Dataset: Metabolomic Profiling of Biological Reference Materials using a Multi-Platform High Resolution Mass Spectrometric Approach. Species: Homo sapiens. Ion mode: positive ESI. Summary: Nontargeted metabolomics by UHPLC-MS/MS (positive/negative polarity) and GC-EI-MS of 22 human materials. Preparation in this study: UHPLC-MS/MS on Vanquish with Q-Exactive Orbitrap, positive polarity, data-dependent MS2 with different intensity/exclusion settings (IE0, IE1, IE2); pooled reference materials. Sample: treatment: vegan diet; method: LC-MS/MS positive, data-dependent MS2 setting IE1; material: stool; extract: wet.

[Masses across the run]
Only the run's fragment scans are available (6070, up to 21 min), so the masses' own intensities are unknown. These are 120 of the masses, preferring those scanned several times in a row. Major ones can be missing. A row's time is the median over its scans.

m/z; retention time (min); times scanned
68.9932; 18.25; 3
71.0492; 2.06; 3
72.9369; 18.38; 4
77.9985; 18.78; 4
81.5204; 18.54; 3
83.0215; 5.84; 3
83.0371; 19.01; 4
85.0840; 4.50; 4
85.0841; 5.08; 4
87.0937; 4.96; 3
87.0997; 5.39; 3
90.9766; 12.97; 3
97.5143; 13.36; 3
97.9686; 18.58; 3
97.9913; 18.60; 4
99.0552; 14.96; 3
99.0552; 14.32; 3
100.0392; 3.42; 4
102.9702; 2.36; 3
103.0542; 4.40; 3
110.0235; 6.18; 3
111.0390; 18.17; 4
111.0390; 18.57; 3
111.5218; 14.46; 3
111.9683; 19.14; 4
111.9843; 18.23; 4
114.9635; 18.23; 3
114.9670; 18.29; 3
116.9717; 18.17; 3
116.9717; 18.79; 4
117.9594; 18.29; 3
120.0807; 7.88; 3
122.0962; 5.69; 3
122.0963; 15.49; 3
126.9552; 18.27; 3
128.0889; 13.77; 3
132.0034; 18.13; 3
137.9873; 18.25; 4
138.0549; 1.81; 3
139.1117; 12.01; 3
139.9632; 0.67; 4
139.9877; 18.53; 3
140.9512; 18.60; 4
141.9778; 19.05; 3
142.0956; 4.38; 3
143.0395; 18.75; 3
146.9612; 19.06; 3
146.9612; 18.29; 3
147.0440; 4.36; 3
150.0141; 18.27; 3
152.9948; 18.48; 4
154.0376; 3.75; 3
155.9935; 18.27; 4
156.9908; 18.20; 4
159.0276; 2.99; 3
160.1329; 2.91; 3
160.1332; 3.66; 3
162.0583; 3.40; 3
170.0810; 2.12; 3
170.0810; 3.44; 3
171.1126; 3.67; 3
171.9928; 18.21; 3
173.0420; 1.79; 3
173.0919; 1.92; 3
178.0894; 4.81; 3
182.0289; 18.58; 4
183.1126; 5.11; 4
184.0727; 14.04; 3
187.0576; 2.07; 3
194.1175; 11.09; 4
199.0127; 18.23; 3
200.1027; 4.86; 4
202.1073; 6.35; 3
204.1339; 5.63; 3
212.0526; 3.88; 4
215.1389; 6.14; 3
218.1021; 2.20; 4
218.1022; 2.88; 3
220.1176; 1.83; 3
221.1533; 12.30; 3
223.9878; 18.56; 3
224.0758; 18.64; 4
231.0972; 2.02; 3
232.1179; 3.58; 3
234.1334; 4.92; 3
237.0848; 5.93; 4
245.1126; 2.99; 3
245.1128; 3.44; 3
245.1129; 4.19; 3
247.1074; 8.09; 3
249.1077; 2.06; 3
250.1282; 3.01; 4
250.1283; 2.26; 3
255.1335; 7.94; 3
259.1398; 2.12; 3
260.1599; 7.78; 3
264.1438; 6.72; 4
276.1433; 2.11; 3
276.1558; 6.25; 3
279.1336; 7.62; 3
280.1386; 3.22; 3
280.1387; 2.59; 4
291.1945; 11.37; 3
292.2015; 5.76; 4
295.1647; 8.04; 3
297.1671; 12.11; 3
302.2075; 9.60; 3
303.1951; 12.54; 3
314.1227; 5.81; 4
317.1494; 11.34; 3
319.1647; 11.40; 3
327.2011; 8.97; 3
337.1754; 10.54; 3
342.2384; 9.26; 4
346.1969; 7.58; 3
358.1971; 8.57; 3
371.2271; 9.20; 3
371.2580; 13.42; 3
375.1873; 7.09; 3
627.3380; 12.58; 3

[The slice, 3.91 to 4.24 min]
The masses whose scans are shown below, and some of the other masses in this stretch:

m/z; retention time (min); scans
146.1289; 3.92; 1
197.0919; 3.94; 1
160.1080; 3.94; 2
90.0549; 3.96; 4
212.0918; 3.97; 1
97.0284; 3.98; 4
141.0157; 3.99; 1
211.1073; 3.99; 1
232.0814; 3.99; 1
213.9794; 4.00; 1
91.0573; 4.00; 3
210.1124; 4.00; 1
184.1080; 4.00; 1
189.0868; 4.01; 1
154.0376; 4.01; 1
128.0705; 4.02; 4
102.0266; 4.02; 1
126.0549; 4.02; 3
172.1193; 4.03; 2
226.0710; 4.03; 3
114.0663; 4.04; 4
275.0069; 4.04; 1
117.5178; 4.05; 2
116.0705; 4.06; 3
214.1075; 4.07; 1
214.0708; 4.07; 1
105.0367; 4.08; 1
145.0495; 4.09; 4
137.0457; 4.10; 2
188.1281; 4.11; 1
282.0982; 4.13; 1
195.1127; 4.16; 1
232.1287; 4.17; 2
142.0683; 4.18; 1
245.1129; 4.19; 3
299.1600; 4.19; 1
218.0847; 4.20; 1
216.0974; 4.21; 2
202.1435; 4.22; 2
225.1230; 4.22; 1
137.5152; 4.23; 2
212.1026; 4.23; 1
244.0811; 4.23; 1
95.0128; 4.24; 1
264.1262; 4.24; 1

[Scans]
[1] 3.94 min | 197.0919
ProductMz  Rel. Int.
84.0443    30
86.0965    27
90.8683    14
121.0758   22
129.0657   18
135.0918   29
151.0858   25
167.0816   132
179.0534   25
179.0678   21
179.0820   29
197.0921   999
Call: Composition C9H13N2O3+; not identified further.
Peak assignments: m/z 84.0443 C4H6NO+ (C5H7NO2 lost); m/z 121.0758 C7H9N2+ (C2H4O3 lost); m/z 129.0657 C5H9N2O2+ (C4H4O lost); m/z 135.0918 C8H11N2+ (CH2O3 lost); m/z 151.0858 C8H11N2O+ (CH2O2 lost); m/z 167.0816 C8H11N2O2+ (CH2O lost); m/z 179.0820 C9H11N2O2+ (H2O lost); m/z 197.0921 C9H13N2O3+ precursor

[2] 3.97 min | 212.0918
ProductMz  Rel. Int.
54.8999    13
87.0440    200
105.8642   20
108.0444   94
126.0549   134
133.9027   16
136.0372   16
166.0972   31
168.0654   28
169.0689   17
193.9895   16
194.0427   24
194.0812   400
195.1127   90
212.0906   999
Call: Composition C10H14NO4+; not identified further.
Structure candidates for C10H13NO4 [M+H]+, most likely first: 4-[2-formyl-5-(hydroxymethyl)pyrrol-1-yl]butanoic acid, O=Cc1ccc(CO)n1CCCC(=O)O: 0.15; 4-[5-hydroxy-2-(hydroxymethyl)pyridin-1-ium-1-yl]butanoate, O=C([O-])CCC[n+]1cc(O)ccc1CO: 0.08; 4-(3-hydroxy-2-methyl-4-oxo-1-pyridinyl)butanoic acid, Cc1c(O)c(=O)ccn1CCCC(=O)O: 0.03; none of these: 0.74
Peak assignments: m/z 87.0440 C4H7O2+ (C6H7NO2 lost); m/z 108.0444 C6H6NO+ (C4H8O3 lost); m/z 126.0549 C6H8NO2+ (C4H6O2 lost); m/z 168.0654 C8H10NO3+ (C2H4O lost); m/z 194.0812 C10H12NO3+ (H2O lost); m/z 212.0906 C10H14NO4+ precursor

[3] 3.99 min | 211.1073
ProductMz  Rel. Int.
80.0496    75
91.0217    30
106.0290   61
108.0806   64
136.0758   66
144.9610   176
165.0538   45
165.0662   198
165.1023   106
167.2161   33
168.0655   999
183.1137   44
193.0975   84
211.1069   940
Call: Composition C10H15N2O3+; not identified further.
Structure candidates for C10H14N2O3 [M+H]+, most likely first: N,N-bis(2-hydroxyethyl)pyridine-4-carboxamide, O=C(c1ccncc1)N(CCO)CCO: 0.17; none of these: 0.83
Peak assignments: m/z 80.0496 C5H6N+ (C5H9NO3 lost); m/z 106.0290 C6H4NO+ (C4H11NO2 lost); m/z 108.0806 C7H10N+ (C3H5NO3 lost); m/z 136.0758 C8H10NO+ (C2H5NO2 lost); m/z 165.0538 C9H9O3+ (CH6N2 lost); m/z 165.0662 C8H9N2O2+ (C2H6O lost); m/z 165.1023 C9H13N2O+ (CH2O2 lost); m/z 168.0655 C8H10NO3+ (C2H5N lost); m/z 183.1137 C9H15N2O2+ (CO lost); m/z 193.0975 C10H13N2O2+ (H2O lost); m/z 211.1069 C10H15N2O3+ precursor

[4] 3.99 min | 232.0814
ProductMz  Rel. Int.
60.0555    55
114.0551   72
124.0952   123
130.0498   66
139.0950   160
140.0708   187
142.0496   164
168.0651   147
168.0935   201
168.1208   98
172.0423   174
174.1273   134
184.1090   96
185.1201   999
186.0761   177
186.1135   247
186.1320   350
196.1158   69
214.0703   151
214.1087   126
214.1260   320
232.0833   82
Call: Composition C9H14NO6+; not identified further. Another ion of the same compound would help confirm this. Some main peaks are unassigned, so the spectrum may be mixed.

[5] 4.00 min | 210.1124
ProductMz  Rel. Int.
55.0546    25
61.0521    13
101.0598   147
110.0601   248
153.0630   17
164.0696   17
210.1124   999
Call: Composition C11H16NO3+; not identified further.
Peak assignments: m/z 55.0546 C4H7+ (C7H9NO3 lost); m/z 101.0598 C5H9O2+ (C6H7NO lost); m/z 110.0601 C6H8NO+ (C5H8O2 lost); m/z 164.0696 C9H10NO2+ (C2H6O lost); m/z 210.1124 C11H16NO3+ precursor

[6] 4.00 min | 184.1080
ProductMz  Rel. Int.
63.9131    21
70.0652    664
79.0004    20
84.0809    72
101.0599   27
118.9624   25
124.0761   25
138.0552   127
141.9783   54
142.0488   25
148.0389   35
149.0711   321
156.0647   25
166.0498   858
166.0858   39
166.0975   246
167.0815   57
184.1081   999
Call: Composition C8H14N3O2+; not identified further.
Peak assignments: m/z 70.0652 C4H8N+ (C4H6N2O2 lost); m/z 84.0809 C5H10N+ (C3H4N2O2 lost); m/z 138.0552 C7H8NO2+ (CH6N2 lost); m/z 149.0711 C8H9N2O+ (H2O + NH3 lost); m/z 166.0975 C8H12N3O+ (H2O lost); m/z 167.0815 C8H11N2O2+ (NH3 lost); m/z 184.1081 C8H14N3O2+ precursor

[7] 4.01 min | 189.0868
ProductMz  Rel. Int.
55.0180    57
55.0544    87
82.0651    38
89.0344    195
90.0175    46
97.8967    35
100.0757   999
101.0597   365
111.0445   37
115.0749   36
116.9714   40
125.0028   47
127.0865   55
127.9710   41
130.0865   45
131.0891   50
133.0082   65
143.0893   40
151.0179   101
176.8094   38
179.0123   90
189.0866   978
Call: Composition C7H13N2O4+; not identified further.
Peak assignments: m/z 55.0180 C3H3O+ (C4H10N2O3 lost); m/z 55.0544 C4H7+ (C3H6N2O4 lost); m/z 89.0344 C2H5N2O2+ (C5H8O2 lost); m/z 90.0175 C2H4NO3+ (C5H9NO lost); m/z 100.0757 C5H10NO+ (C2H3NO3 lost); m/z 101.0597 C5H9O2+ (C2H4N2O2 lost); m/z 127.0865 C6H11N2O+ (CH2O3 lost); m/z 130.0865 C6H12NO2+ (CHNO2 lost); m/z 189.0866 C7H13N2O4+ precursor

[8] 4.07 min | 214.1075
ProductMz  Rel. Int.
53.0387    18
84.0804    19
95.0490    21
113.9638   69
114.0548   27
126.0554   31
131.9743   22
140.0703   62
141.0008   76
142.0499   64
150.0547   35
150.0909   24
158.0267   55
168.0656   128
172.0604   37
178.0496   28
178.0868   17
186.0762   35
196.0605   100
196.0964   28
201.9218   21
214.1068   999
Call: Best ion formula, uncertain: C10H16NO4+.
Peak assignments: m/z 53.0387 C4H5+ (C6H11NO4 lost); m/z 84.0804 C5H10N+ (C5H6O4 lost); m/z 95.0490 C6H7O+ (C4H9NO3 lost); m/z 114.0548 C5H8NO2+ (C5H8O2 lost); m/z 126.0554 C6H8NO2+ (C4H8O2 lost); m/z 140.0703 C7H10NO2+ (C3H6O2 lost); m/z 142.0499 C6H8NO3+ (C4H8O lost); m/z 150.0547 C8H8NO2+; m/z 150.0909 C9H12NO+ (CH2O2 + H2O lost); m/z 168.0656 C8H10NO3+ (C2H6O lost); m/z 172.0604 C7H10NO4+ (C3H6 lost); m/z 178.0868 C10H12NO2+ (2 H2O lost); m/z 186.0762 C8H12NO4+ (C2H4 lost); m/z 196.0964 C10H14NO3+ (H2O lost); m/z 214.1068 C10H16NO4+ precursor

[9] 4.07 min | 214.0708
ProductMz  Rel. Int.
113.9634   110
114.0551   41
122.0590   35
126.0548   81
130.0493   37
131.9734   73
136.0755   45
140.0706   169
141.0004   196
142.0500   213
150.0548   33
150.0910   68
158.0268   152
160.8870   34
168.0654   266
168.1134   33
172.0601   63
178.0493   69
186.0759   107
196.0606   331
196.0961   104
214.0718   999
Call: C9H12NO5+; most likely C9H11NO5 as [M+H]+. No structure assigned.
Peak assignments: m/z 114.0551 C5H8NO2+ (C4H4O3 lost); m/z 122.0590 C7H8NO+ (C2H4O4 lost); m/z 126.0548 C6H8NO2+ (C3H4O3 lost); m/z 130.0493 C5H8NO3+ (C4H4O2 lost); m/z 136.0755 C8H10NO+ (CH2O4 lost); m/z 140.0706 C7H10NO2+ (C2H2O3 lost); m/z 142.0500 C6H8NO3+ (C3H4O2 lost); m/z 150.0548 C8H8NO2+ (CH2O2 + H2O lost); m/z 168.0654 C8H10NO3+ (CH2O2 lost); m/z 172.0601 C7H10NO4+ (C2H2O lost); m/z 178.0493 C9H8NO3+ (2 H2O lost); m/z 186.0759 C8H12NO4+ (CO lost); m/z 196.0606 C9H10NO4+ (H2O lost); m/z 214.0718 C9H12NO5+ precursor

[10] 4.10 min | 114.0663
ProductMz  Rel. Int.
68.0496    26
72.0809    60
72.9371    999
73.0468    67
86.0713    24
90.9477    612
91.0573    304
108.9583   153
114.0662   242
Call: Composition C4H8N3O+; not identified further. This scan alone may not settle the call. Some main peaks are unassigned, so the spectrum may be mixed.

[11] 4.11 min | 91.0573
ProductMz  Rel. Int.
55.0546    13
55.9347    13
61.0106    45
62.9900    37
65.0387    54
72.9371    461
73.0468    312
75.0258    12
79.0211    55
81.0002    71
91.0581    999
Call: Mass differences fit H2O to 73.0468. No formula scored well. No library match.

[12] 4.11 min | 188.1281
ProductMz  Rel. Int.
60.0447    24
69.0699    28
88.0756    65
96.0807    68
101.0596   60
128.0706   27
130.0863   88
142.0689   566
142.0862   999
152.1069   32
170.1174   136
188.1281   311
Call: Composition C9H18NO3+; not identified further.
Peak assignments: m/z 88.0756 C4H10NO+ (C5H8O2 lost); m/z 96.0807 C6H10N+ (C3H8O3 lost); m/z 101.0596 C5H9O2+ (C4H9NO lost); m/z 130.0863 C6H12NO2+ (C3H6O lost); m/z 142.0862 C7H12NO2+ (C2H6O lost); m/z 170.1174 C9H16NO2+ (H2O lost); m/z 188.1281 C9H18NO3+ precursor

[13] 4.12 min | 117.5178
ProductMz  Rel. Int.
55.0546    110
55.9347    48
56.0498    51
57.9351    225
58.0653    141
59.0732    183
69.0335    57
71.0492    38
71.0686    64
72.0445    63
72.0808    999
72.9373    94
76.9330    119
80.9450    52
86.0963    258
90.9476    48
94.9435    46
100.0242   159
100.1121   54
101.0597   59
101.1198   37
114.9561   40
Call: No formula scored well. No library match.

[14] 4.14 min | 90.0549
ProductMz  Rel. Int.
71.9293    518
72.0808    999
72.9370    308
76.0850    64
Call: Best ion formula, uncertain: C3H8NO2+. Some main peaks are unassigned, so the spectrum may be mixed.

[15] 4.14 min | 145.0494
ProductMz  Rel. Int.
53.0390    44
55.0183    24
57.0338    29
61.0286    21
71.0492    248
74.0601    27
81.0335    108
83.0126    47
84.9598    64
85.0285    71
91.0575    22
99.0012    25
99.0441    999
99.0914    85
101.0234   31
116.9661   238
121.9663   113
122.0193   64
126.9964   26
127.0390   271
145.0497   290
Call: Composition C6H9O4+; not identified further. May be an in-source fragment.
Peak assignments: m/z 53.0390 C4H5+ (C2H4O4 lost); m/z 71.0492 C4H7O+ (C2H2O3 lost); m/z 81.0335 C5H5O+ (CH2O2 + H2O lost); m/z 83.0126 C4H3O2+ (C2H6O2 lost); m/z 85.0285 C4H5O2+ (C2H4O2 lost); m/z 99.0441 C5H7O2+ (CH2O2 lost); m/z 127.0390 C6H7O3+ (H2O lost); m/z 145.0497 C6H9O4+ precursor

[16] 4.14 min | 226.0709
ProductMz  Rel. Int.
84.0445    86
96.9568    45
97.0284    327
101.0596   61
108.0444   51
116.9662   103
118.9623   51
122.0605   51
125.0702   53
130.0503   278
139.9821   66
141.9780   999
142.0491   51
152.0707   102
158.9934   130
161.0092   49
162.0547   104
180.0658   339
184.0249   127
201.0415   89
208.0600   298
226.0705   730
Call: Best ion formula, uncertain: C10H12NO5+.
Peak assignments: m/z 84.0445 C4H6NO+ (C6H6O4 lost); m/z 97.0284 C5H5O2+ (C5H7NO3 lost); m/z 101.0596 C5H9O2+ (C5H3NO3 lost); m/z 108.0444 C6H6NO+ (C4H6O4 lost); m/z 122.0605 C7H8NO+ (C3H4O4 lost); m/z 130.0503 C5H8NO3+ (C5H4O2 lost); m/z 141.9780 C4NO5+ (C6H12 lost); m/z 142.0491 C6H8NO3+ (C4H4O2 lost); m/z 152.0707 C8H10NO2+ (C2H2O3 lost); m/z 162.0547 C9H8NO2+ (CH2O2 + H2O lost); m/z 180.0658 C9H10NO3+ (CH2O2 lost); m/z 184.0249 C7H6NO5+ (C3H6 lost); m/z 208.0600 C10H10NO4+ (H2O lost); m/z 226.0705 C10H12NO5+ precursor

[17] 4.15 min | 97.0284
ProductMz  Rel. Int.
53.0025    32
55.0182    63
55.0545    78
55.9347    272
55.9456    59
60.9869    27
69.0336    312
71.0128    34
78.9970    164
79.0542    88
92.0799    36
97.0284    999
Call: Best ion formula, uncertain: C5H5O2+. May be an in-source fragment.

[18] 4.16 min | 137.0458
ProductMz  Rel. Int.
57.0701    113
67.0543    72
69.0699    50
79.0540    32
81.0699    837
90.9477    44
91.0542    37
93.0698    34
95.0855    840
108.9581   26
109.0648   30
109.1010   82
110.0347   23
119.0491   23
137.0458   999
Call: C5H5N4O+; most likely C5H4N4O as [M+H]+. No structure assigned. Some main peaks are unassigned, so the spectrum may be mixed.

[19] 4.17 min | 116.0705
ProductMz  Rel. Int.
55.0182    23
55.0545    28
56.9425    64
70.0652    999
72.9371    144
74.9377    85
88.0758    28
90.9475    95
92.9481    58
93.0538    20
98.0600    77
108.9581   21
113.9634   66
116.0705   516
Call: Composition C5H10NO2+; not identified further. Class: Carboxylic acids and derivatives.
Structure candidates for C5H9NO2 [M+H]+, most likely first: Proline, O=C(O)C1CCCN1: 0.41; none of these: 0.59
Peak assignments: m/z 70.0652 C4H8N+ (CH2O2 lost); m/z 98.0600 C5H8NO+ (H2O lost); m/z 116.0705 C5H10NO2+ precursor

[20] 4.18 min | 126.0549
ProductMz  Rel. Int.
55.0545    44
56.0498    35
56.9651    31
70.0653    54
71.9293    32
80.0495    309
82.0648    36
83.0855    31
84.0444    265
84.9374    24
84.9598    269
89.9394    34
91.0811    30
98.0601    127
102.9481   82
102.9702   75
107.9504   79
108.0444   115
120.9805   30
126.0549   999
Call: Composition C6H8NO2+; not identified further.
Peak assignments: m/z 55.0545 C4H7+ (C2HNO2 lost); m/z 56.0498 C3H6N+ (C3H2O2 lost); m/z 70.0653 C4H8N+ (C2O2 lost); m/z 80.0495 C5H6N+ (CH2O2 lost); m/z 82.0648 C5H8N+ (CO2 lost); m/z 84.0444 C4H6NO+ (C2H2O lost); m/z 98.0601 C5H8NO+ (CO lost); m/z 108.0444 C6H6NO+ (H2O lost); m/z 126.0549 C6H8NO2+ precursor

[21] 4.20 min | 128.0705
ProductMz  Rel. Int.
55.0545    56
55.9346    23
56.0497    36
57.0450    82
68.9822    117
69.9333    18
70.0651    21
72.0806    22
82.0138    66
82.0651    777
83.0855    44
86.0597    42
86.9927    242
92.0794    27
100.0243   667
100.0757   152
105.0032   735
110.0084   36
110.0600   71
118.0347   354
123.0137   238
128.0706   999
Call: Best ion formula, uncertain: C6H10NO2+.

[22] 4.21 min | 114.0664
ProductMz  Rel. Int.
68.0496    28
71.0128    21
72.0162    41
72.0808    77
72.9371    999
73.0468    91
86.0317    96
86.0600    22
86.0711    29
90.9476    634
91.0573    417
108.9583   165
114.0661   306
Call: Composition C4H8N3O+; not identified further. This scan alone may not settle the call. Some main peaks are unassigned, so the spectrum may be mixed.

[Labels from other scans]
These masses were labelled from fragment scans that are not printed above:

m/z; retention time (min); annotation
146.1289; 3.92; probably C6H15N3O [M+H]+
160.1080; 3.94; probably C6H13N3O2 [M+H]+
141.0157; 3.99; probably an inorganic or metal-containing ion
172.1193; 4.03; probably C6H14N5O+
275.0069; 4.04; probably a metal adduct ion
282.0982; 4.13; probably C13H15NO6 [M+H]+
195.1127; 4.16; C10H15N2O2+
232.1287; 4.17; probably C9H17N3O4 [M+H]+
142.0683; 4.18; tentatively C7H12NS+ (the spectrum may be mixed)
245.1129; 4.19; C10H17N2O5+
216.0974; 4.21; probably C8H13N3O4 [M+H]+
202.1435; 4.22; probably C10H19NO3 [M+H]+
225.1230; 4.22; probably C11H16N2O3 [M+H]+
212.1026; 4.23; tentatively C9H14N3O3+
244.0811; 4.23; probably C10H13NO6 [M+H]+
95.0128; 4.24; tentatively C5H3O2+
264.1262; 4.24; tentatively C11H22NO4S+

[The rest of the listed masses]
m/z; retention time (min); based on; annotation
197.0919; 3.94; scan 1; C9H13N2O3+
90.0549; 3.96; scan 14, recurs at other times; tentatively C3H8NO2+ (the spectrum may be mixed) (perhaps background, or a peak's tail)
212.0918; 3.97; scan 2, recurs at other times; C10H14NO4+ (perhaps background, or a peak's tail)
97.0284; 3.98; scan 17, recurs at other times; tentatively C5H5O2+ (perhaps background, or a peak's tail)
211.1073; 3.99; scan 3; C10H15N2O3+
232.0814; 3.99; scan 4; probably C9H14NO6+ (the spectrum may be mixed)
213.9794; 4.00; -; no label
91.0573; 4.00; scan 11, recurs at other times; no label (perhaps background, or a peak's tail)
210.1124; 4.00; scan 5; C11H16NO3+
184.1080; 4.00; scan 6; C8H14N3O2+
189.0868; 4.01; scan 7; C7H13N2O4+
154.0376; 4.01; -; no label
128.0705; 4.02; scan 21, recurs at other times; tentatively C6H10NO2+ (perhaps background, or a peak's tail)
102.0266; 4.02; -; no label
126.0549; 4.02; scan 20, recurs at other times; C6H8NO2+ (perhaps background, or a peak's tail)
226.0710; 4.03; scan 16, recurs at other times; tentatively C10H12NO5+ (perhaps background, or a peak's tail)
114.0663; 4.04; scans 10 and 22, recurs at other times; probably C4H8N3O+ (the spectrum may be mixed) (perhaps background, or a peak's tail)
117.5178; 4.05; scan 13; no label
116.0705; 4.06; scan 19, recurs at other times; C5H10NO2+ (perhaps background, or a peak's tail)
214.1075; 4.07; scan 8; tentatively C10H16NO4+
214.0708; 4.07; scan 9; probably C9H11NO5 [M+H]+
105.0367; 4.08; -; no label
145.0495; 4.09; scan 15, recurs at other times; C6H9O4+ (perhaps background, or a peak's tail)
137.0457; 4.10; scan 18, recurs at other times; probably C5H4N4O [M+H]+ (the spectrum may be mixed) (perhaps background, or a peak's tail)
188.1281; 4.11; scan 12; C9H18NO3+
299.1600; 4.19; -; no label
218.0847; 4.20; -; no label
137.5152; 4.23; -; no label